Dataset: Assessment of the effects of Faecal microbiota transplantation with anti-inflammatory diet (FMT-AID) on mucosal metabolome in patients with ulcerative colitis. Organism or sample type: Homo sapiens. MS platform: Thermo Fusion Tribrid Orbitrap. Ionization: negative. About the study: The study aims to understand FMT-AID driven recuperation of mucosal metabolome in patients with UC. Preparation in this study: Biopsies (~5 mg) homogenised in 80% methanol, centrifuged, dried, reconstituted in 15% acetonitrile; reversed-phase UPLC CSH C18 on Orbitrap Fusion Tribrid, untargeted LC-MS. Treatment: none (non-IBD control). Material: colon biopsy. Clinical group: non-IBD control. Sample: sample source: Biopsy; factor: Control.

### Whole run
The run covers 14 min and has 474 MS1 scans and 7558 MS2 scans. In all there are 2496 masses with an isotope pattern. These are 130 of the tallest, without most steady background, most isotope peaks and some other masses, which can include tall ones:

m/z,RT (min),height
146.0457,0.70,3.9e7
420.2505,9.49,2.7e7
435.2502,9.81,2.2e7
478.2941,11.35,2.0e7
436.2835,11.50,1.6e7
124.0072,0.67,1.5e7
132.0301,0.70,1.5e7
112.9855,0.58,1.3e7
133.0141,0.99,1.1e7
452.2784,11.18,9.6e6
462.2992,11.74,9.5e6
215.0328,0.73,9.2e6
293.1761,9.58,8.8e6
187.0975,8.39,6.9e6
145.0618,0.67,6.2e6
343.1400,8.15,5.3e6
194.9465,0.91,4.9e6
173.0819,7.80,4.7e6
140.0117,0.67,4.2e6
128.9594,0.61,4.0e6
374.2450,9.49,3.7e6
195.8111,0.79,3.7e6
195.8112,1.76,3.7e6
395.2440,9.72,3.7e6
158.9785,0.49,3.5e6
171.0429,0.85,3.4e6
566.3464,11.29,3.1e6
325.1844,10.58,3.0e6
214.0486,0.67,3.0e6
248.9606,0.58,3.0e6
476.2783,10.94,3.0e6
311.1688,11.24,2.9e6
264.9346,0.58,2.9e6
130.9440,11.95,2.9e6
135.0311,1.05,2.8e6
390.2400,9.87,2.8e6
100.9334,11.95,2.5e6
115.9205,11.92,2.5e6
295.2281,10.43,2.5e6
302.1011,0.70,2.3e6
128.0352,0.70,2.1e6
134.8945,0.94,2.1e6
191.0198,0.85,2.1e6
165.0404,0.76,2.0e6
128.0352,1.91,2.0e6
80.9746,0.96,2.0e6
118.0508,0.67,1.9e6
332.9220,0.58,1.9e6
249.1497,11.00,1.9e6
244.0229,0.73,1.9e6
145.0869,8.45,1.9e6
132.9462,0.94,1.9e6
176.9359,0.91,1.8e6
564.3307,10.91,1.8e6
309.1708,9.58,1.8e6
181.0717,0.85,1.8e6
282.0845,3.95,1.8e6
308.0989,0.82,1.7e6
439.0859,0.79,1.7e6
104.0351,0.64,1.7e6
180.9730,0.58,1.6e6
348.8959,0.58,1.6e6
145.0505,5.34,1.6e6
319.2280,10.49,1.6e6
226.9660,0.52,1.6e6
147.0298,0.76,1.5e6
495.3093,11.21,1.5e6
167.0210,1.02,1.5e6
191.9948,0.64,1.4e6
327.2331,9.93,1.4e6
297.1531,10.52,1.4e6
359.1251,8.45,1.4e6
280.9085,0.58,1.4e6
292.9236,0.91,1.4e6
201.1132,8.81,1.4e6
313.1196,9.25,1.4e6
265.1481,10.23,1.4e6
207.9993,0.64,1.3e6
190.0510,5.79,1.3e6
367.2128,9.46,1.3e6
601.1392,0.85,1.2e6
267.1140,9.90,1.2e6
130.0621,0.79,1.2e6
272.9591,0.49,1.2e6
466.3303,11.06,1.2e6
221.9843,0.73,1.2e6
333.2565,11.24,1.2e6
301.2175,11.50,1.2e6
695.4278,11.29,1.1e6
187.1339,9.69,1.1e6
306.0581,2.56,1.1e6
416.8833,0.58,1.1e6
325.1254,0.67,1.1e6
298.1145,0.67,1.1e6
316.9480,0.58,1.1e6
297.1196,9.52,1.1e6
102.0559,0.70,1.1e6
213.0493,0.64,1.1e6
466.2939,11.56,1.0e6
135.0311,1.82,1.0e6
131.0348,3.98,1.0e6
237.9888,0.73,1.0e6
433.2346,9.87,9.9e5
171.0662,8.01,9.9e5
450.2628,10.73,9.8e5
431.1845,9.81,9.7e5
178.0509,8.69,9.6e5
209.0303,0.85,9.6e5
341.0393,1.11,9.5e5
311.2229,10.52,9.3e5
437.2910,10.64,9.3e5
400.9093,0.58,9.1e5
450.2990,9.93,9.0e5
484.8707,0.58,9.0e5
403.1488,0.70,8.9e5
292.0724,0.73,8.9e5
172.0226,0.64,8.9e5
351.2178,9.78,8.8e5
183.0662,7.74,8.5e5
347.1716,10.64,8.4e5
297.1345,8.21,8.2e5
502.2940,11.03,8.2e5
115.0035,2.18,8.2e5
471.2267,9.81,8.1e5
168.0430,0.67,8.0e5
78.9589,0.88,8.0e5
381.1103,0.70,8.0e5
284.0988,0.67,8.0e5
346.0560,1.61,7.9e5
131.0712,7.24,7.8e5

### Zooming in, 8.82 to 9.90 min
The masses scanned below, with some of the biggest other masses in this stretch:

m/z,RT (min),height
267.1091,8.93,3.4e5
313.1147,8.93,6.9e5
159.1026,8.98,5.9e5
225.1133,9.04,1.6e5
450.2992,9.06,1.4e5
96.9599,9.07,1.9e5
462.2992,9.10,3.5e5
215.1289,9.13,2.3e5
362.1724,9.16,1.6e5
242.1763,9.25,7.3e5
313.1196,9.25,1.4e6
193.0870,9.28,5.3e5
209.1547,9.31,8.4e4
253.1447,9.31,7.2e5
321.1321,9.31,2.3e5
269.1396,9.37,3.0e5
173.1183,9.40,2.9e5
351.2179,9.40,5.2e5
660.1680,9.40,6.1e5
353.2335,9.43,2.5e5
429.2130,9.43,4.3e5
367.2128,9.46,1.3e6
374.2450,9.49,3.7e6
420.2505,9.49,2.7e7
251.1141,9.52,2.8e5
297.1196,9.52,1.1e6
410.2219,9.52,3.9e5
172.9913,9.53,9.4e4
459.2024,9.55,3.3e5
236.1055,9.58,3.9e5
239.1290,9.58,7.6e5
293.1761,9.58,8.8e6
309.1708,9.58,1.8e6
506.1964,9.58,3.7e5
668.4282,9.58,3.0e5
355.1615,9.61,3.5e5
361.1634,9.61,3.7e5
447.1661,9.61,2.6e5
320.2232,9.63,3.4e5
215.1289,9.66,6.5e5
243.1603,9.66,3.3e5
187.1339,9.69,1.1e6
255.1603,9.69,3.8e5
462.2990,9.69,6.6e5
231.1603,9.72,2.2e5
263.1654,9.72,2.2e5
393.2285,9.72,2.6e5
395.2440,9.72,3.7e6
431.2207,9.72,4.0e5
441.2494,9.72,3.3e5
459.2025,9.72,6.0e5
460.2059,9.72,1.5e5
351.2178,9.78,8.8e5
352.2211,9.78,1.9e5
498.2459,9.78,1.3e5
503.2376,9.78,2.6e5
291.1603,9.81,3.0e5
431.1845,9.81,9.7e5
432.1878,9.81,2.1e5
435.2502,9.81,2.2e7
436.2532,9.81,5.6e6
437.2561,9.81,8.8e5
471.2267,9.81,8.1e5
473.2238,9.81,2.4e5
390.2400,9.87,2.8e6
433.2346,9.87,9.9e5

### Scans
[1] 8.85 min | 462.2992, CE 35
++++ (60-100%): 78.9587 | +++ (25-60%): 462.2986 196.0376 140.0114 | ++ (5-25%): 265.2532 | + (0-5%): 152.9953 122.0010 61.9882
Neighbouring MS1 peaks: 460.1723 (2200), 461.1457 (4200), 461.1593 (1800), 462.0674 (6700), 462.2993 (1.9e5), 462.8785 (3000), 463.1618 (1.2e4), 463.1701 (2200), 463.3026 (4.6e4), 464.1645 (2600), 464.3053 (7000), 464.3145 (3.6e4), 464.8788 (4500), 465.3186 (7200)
Composition C23H45NO6P-; not identified further. Estimated probability 1.00. Class: Glycerophospholipids.
Peak assignments: 78.9587 = O3P- | 122.0010 = C2H5NO3P- | 140.0114 = C2H7NO4P- | 196.0376 = C5H11NO5P- | 265.2532 = C18H33O- | 462.2986 = C23H45NO6P- (precursor)

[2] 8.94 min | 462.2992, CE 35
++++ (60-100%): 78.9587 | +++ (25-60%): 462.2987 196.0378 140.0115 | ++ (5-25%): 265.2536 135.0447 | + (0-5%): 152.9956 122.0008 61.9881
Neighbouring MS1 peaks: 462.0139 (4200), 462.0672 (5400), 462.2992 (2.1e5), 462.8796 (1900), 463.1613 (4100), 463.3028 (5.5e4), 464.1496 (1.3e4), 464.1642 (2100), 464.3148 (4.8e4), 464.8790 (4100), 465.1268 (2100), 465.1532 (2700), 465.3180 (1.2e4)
Composition C23H45NO6P-; not identified further. Estimated probability 1.00.
Peak assignments: 78.9587 = O3P- | 122.0008 = C2H5NO3P- | 135.0447 = C8H7O2- | 140.0115 = C2H7NO4P- | 152.9956 = C3H6O5P- | 196.0378 = C5H11NO5P- | 265.2536 = C18H33O- | 462.2987 = C23H45NO6P- (precursor)

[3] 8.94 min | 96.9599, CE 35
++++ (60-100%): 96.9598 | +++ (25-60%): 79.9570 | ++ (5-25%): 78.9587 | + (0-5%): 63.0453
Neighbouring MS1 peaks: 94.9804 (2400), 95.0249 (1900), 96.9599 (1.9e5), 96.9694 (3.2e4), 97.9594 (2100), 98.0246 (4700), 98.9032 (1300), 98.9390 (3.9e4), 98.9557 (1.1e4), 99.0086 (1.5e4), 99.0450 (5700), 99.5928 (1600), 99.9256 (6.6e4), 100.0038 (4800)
Composition HO4S-; not identified further. Possibly formed in the source. Estimated probability 0.96.

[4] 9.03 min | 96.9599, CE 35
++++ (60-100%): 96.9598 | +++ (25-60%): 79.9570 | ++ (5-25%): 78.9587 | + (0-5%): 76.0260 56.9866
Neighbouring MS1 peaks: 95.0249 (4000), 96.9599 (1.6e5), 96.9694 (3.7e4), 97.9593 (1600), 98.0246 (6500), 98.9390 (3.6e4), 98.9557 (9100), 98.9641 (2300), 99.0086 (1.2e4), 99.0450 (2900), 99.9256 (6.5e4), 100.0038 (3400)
Composition HO4S-; not identified further. Possibly formed in the source. Estimated probability 0.91.

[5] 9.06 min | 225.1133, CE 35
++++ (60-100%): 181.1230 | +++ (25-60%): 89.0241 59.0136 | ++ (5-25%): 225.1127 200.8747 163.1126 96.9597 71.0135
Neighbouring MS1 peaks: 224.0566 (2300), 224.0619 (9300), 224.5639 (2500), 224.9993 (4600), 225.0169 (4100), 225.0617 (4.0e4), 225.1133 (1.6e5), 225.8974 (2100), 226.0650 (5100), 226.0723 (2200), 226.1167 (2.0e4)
Composition C12H17O4-; not identified further. Estimated probability 0.99.
Peak assignments: 59.0136 = C2H3O2- | 71.0135 = C3H3O2- | 89.0241 = C3H5O3- | 163.1126 = C11H15O- | 181.1230 = C11H17O2- | 225.1127 = C12H17O4- (precursor)

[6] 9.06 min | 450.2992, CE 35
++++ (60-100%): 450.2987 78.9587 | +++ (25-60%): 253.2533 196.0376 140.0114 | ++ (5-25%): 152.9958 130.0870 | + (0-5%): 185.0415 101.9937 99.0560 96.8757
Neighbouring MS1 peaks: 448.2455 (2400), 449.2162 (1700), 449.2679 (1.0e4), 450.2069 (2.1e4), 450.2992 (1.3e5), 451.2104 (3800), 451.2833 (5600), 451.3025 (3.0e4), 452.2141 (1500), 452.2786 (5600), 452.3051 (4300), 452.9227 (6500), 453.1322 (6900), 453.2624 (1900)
Composition C22H45NO6P-; not identified further. Estimated probability 1.00.
Peak assignments: 78.9587 = O3P- | 130.0870 = C6H12NO2- | 140.0114 = C2H7NO4P- | 152.9958 = C3H6O5P- | 196.0376 = C5H11NO5P- | 253.2533 = C17H33O- | 450.2987 = C22H45NO6P- (precursor)

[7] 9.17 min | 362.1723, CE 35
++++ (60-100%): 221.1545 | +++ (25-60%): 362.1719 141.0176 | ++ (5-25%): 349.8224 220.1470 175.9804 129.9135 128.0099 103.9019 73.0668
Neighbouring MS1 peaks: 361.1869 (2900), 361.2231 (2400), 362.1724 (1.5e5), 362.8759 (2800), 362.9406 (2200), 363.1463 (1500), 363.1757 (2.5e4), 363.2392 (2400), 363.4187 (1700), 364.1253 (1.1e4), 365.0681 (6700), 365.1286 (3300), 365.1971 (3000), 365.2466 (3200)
C18H24N3O5- fits the precursor's mass; [M-H]- of C18H25N3O5. Structure not assigned.
Peak assignments: 128.0099 = C3H2N3O3- | 141.0176 = C4H3N3O3-• | 220.1470 = C14H20O2-• | 221.1545 = C14H21O2- | 362.1719 = C18H24N3O5- (precursor)

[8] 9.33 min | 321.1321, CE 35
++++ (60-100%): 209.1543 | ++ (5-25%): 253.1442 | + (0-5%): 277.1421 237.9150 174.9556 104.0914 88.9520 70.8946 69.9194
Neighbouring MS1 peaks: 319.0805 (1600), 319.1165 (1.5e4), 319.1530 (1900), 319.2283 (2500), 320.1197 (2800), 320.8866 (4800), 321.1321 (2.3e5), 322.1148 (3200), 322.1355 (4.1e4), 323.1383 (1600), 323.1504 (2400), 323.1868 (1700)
Ion C15H22NaO6-, likely [M-H+HCOONa]- of C14H22O4; structure open. This ion alone may not settle the call. Estimated probability 0.92.
Peak assignments: 209.1543 = C13H21O2- | 253.1442 = C14H21O4- | 277.1421 = C14H22NaO4-

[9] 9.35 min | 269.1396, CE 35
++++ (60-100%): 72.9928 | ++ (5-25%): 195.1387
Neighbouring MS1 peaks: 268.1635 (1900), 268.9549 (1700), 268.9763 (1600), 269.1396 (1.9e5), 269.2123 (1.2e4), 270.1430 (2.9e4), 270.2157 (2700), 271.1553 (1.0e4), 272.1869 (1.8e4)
Ion C14H21O5-, likely [M-H]- of C14H22O5; structure open. Estimated probability 0.99.
Ranked candidates for C14H22O5 [M-H]-: O=C(O)C(O)C(C(=O)O)C12CCCCC1CCCC2 25% | other 75%
Peak assignments: 72.9928 = C2HO3- | 195.1387 = C12H19O2-

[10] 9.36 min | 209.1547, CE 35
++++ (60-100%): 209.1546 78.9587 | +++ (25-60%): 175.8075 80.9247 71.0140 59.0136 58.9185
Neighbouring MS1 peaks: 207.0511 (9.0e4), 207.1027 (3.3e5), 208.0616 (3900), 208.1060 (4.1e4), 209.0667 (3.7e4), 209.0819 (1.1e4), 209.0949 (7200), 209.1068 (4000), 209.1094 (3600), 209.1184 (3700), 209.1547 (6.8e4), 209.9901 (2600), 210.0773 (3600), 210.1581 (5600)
Elutes with scan 8, which has this ion among its fragments, so it may be a piece formed before the scan. From this scan alone: Ion C13H21O2-, likely [M-H]- of C13H22O2; structure open. The spectrum may be mixed.

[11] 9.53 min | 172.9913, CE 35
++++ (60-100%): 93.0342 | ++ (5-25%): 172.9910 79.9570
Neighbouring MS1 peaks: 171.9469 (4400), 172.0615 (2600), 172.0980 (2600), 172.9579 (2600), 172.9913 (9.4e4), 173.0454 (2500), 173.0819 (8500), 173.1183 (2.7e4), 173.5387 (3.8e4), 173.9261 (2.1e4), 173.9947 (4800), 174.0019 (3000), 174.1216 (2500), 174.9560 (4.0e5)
Ion C6H5O4S-, likely [M-H]- of C6H6O4S; structure open. Estimated probability 0.92.
Peak assignments: 93.0342 = C6H5O- | 172.9910 = C6H5O4S- (precursor)

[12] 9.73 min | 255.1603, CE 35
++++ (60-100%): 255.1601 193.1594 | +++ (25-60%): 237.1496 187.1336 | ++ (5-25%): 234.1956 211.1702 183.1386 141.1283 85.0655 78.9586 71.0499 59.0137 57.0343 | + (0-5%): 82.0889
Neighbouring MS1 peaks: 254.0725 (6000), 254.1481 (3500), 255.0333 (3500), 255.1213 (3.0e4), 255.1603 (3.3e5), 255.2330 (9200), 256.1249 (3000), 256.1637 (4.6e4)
Ion C14H23O4-, likely [M-H]- of C14H24O4; structure open. Estimated probability 0.97. Class: Fatty Acyls.
Peak assignments: 57.0343 = C3H5O- | 59.0137 = C2H3O2- | 71.0499 = C4H7O- | 85.0655 = C5H9O- | 141.1283 = C9H17O- | 183.1386 = C11H19O2- | 187.1336 = C10H19O3- | 193.1594 = C13H21O- | 211.1702 = C13H23O2- | 237.1496 = C14H21O3- | 255.1601 = C14H23O4- (precursor)

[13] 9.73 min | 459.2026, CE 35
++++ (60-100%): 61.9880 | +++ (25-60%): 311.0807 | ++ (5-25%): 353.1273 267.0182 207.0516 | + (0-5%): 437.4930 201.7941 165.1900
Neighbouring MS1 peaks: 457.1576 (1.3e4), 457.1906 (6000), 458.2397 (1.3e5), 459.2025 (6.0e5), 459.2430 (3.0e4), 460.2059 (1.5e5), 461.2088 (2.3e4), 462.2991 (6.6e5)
Best ion formula, uncertain: C25H31O8-. A better scan would help confirm this. Some main peaks are unassigned, so the spectrum may be mixed.

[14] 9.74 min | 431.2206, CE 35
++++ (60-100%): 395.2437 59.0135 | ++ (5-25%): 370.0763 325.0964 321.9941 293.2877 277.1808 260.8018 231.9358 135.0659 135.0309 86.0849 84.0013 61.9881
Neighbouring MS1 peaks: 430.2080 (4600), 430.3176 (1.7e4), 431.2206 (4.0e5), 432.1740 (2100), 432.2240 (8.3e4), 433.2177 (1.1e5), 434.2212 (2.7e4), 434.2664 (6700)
Best ion formula, uncertain: C22H36ClO6-. A better scan would help confirm this. Estimated probability 0.79.
Peak assignments: 59.0135 = C2H3O2- | 135.0659 = C5H11O4- | 277.1808 = C17H25O3- | 395.2437 = C22H35O6-

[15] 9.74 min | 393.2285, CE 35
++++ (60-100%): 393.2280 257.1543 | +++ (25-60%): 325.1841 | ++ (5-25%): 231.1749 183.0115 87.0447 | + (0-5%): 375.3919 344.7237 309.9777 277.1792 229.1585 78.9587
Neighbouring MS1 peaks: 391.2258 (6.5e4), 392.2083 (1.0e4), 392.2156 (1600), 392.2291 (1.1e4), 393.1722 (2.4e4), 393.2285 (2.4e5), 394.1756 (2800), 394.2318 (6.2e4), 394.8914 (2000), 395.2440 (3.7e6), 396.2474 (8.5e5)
Ion C22H33O6-, likely [M-H]- of C22H34O6; structure open. Estimated probability 0.74.
Ranked candidates for C22H34O6 [M-H]-: CC(C)(C)c1cc(C=CC(=O)OCC(CO)(CO)CO)cc(C(C)(C)C)c1O (in silico) 20% | other 80%
Peak assignments: 87.0447 = C4H7O2- | 229.1585 = C16H21O- | 231.1749 = C16H23O- | 257.1543 = C17H21O2- | 393.2280 = C22H33O6- (precursor)

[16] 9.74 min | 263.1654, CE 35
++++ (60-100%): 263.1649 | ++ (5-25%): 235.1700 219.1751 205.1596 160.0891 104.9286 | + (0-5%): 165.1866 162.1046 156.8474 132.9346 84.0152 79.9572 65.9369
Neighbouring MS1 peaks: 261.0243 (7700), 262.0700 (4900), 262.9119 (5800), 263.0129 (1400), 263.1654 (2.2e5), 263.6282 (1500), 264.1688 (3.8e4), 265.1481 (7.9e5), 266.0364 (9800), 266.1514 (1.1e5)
Ion C16H23O3-, likely [M-H]- of C16H24O3; structure open. Estimated probability 0.92.
Ranked candidates for C16H24O3 [M-H]-: 2-(3,5-ditert-butyl-4-hydroxyphenyl)acetic acid, CC(C)(C)c1cc(CC(=O)O)cc(C(C)(C)C)c1O 18% | (3,5-ditert-butylphenyl)methyl hydrogen carbonate, CC(C)(C)c1cc(COC(=O)O)cc(C(C)(C)C)c1 3% | other 79%
Peak assignments: 160.0891 = C11H12O-• | 162.1046 = C11H14O-• | 205.1596 = C14H21O- | 219.1751 = C15H23O- | 235.1700 = C15H23O2- | 263.1649 = C16H23O3- (precursor)

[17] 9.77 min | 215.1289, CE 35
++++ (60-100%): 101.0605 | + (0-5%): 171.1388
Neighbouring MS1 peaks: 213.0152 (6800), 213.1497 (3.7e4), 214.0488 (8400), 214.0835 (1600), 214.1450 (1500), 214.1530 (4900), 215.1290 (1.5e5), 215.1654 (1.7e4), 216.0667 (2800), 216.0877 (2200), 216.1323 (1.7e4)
Ion C11H19O4-, likely [M-H]- of C11H20O4; structure open. Estimated probability 0.70.
Peak assignments: 101.0605 = C5H9O2-

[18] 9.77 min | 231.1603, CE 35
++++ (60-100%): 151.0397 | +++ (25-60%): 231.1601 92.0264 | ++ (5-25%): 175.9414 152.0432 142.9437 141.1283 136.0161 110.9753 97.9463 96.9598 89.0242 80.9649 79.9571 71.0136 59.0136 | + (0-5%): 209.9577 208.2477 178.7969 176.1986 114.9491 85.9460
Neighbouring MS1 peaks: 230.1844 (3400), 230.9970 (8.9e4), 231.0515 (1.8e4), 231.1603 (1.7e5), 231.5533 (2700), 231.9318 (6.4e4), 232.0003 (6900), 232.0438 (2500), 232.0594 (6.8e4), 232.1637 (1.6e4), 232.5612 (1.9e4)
Best ion formula, uncertain: C12H23O4-. A better scan would help confirm this. Some main peaks are unassigned, so the spectrum may be mixed.

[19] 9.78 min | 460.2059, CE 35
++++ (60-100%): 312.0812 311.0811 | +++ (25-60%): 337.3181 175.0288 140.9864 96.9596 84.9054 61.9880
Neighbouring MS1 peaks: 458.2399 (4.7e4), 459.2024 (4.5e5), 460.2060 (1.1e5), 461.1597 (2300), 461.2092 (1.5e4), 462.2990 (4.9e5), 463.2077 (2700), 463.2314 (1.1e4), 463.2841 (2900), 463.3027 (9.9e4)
Best ion formula, uncertain: C25H31O8-. The selected precursor is its M+1 isotope peak.

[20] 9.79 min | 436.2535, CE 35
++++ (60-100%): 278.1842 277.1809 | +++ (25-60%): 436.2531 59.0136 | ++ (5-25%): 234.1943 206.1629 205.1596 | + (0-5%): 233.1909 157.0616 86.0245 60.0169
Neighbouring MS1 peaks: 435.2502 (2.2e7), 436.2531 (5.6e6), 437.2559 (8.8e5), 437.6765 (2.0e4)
Ion C23H35N2O6-, likely [M-H]- of C23H36N2O6; structure open. The selected precursor is its M+1 isotope peak. Estimated probability 0.90.

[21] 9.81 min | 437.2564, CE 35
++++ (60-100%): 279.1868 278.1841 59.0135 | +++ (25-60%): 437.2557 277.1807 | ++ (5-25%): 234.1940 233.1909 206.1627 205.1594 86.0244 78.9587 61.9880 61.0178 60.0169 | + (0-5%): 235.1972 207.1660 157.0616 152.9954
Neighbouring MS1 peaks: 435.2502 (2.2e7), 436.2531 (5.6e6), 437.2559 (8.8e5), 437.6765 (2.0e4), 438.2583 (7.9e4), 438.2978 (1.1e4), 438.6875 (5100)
Formula: undetermined. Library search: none.

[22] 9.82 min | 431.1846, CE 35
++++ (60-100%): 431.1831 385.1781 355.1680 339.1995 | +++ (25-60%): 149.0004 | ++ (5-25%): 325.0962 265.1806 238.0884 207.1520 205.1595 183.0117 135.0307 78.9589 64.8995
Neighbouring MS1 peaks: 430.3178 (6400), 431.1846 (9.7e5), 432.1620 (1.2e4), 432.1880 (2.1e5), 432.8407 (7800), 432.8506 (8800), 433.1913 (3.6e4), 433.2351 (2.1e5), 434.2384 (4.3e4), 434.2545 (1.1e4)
Losses from the precursor: CH2O2 to 385.1781. Formula: undetermined. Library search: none.

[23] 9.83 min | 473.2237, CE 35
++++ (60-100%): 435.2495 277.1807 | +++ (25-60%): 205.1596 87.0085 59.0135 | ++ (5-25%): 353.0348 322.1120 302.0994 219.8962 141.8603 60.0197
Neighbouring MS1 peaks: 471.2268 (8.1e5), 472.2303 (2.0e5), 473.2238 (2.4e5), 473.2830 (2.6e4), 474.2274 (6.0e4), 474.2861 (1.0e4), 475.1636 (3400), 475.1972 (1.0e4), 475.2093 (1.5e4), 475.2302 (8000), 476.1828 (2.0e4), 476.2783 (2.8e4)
Ion C23H36ClN2O6-, likely [M+Cl]- of C23H36N2O6; structure open. The selected precursor is its M+2 isotope peak. Estimated probability 0.82.

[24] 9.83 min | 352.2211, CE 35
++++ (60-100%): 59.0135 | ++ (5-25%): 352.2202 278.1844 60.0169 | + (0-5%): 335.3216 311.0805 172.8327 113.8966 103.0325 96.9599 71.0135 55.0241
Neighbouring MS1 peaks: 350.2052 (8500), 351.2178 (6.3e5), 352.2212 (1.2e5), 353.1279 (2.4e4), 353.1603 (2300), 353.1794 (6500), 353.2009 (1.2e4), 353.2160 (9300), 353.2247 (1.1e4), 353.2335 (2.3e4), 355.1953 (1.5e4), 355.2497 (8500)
Composition C20H31O5-; not identified further. The selected precursor is its M+1 isotope peak. Estimated probability 0.95.

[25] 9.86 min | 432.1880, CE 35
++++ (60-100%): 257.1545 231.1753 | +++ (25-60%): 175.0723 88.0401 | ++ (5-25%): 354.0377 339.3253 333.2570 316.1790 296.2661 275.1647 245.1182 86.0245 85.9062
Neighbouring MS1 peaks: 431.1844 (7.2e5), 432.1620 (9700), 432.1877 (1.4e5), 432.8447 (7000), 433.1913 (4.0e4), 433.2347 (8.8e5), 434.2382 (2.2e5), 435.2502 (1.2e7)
Formula: undetermined. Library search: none.

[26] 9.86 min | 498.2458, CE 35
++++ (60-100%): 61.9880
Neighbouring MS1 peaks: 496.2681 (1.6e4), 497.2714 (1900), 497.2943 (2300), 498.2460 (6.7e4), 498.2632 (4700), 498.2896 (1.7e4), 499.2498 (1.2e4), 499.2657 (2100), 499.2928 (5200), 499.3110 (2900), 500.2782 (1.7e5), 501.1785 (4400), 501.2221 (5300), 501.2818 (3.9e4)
Tentative formulas, best first: C23H36N3O9- 0.65. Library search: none.

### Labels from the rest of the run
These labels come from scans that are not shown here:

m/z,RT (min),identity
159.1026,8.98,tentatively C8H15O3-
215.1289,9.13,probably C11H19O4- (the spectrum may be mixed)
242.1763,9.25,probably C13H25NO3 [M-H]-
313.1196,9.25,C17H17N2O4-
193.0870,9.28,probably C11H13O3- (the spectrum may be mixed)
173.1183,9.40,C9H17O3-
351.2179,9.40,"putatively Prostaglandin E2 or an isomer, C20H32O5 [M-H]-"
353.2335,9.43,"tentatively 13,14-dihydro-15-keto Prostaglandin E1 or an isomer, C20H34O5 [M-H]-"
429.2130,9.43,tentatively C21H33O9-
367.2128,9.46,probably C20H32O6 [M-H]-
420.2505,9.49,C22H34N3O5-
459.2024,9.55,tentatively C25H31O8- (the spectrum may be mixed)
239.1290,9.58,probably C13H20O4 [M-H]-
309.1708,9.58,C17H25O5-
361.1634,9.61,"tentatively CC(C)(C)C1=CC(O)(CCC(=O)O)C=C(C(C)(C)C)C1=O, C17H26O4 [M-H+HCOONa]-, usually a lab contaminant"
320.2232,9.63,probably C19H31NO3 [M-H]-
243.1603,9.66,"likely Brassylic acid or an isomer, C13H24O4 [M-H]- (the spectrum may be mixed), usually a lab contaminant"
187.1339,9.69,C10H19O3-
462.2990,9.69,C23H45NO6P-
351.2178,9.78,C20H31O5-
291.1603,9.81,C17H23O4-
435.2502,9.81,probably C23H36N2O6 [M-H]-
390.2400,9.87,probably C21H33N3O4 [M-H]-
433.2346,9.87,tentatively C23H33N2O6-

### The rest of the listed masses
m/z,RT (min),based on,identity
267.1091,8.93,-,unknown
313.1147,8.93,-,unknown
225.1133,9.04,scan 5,C12H17O4-
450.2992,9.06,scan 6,C22H45NO6P-
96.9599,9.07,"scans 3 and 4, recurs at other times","probably HO4S- (perhaps background, or a peak's tail)"
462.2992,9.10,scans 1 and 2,C23H45NO6P-
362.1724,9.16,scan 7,probably C18H25N3O5 [M-H]-
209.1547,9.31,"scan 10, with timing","C13H21O2-, probably an in-source fragment of the molecule that gives 321.1321 (C14H22O4)"
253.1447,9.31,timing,probably [M-H]- of the molecule that gives 321.1321 (C14H22O4)
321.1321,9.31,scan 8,probably C14H22O4 [M-H+HCOONa]-
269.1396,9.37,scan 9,probably C14H22O5 [M-H]-
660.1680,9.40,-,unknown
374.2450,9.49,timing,probably [M-H]- of the molecule that gives 420.2505 (C21H33N3O3)
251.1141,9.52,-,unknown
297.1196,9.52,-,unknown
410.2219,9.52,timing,probably [M+Cl]- of the molecule that gives 420.2505 (C21H33N3O3)
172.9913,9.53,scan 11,probably C6H6O4S [M-H]-
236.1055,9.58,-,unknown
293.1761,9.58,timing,"probably [M-H]- of the molecule that gives 361.1634 (tentatively CC(C)(C)C1=CC(O)(CCC(=O)O)C=C(C(C)(C)C)C1=O), usually a lab contaminant"
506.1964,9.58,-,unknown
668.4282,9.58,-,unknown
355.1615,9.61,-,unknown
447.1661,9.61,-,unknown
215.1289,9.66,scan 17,probably C11H20O4 [M-H]-
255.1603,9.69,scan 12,probably C14H24O4 [M-H]-
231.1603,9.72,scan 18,tentatively C12H23O4- (the spectrum may be mixed)
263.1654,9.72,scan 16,probably C16H24O3 [M-H]-
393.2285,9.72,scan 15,probably C22H34O6 [M-H]-
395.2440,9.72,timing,probably [M-H]- of the molecule that gives 431.2207 (tentatively C22H36O6)
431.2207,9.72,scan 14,"tentatively C22H36ClO6-, which with 395.2440 and 441.2494 fits [M+Cl]- of C22H36O6"
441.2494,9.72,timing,probably [M+HCOO]- of the molecule that gives 431.2207 (tentatively C22H36O6)
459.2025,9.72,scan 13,tentatively C25H31O8- (the spectrum may be mixed)
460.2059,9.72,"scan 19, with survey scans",probably an isotope peak of 459.2025
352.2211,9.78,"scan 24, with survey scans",probably an isotope peak of 351.2178
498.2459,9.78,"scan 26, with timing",probably [M+NO3]- of the molecule that gives 435.2502 (C23H36N2O6)
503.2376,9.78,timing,probably [M-H+HCOONa]- of the molecule that gives 435.2502 (C23H36N2O6)
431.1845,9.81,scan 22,unknown
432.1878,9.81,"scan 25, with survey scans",probably an isotope peak of 431.1845
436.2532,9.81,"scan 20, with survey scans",probably an isotope peak of 435.2502
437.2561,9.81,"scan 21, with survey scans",probably an isotope peak of 435.2502
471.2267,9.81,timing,probably [M+Cl]- of the molecule that gives 435.2502 (C23H36N2O6)
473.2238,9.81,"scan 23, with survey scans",probably an isotope peak of 471.2267

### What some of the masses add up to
- At 9.31 min, 3 masses probably come from one molecule, C14H22O4: 321.1321 [M-H+HCOONa]-, 253.1447 [M-H]- and 209.1547 fragment.
- At 9.49 min, 3 masses probably come from one molecule, C21H33N3O3: 420.2505 [M+HCOO]-, 374.2450 [M-H]- and 410.2219 [M+Cl]-.
- At 9.61 min, 2 masses probably come from one molecule, tentatively CC(C)(C)C1=CC(O)(CCC(=O)O)C=C(C(C)(C)C)C1=O (C17H26O4), usually a lab contaminant: 361.1634 [M-H+HCOONa]- and 293.1761 [M-H]-.
- At 9.72 min, 3 masses probably come from one molecule, C22H36O6: 431.2207 [M+Cl]-, 395.2440 [M-H]- and 441.2494 [M+HCOO]-.
- At 9.81 min, 4 masses probably come from one molecule, C23H36N2O6: 435.2502 [M-H]-, 471.2267 [M+Cl]-, 498.2459 [M+NO3]- and 503.2376 [M-H+HCOONa]-.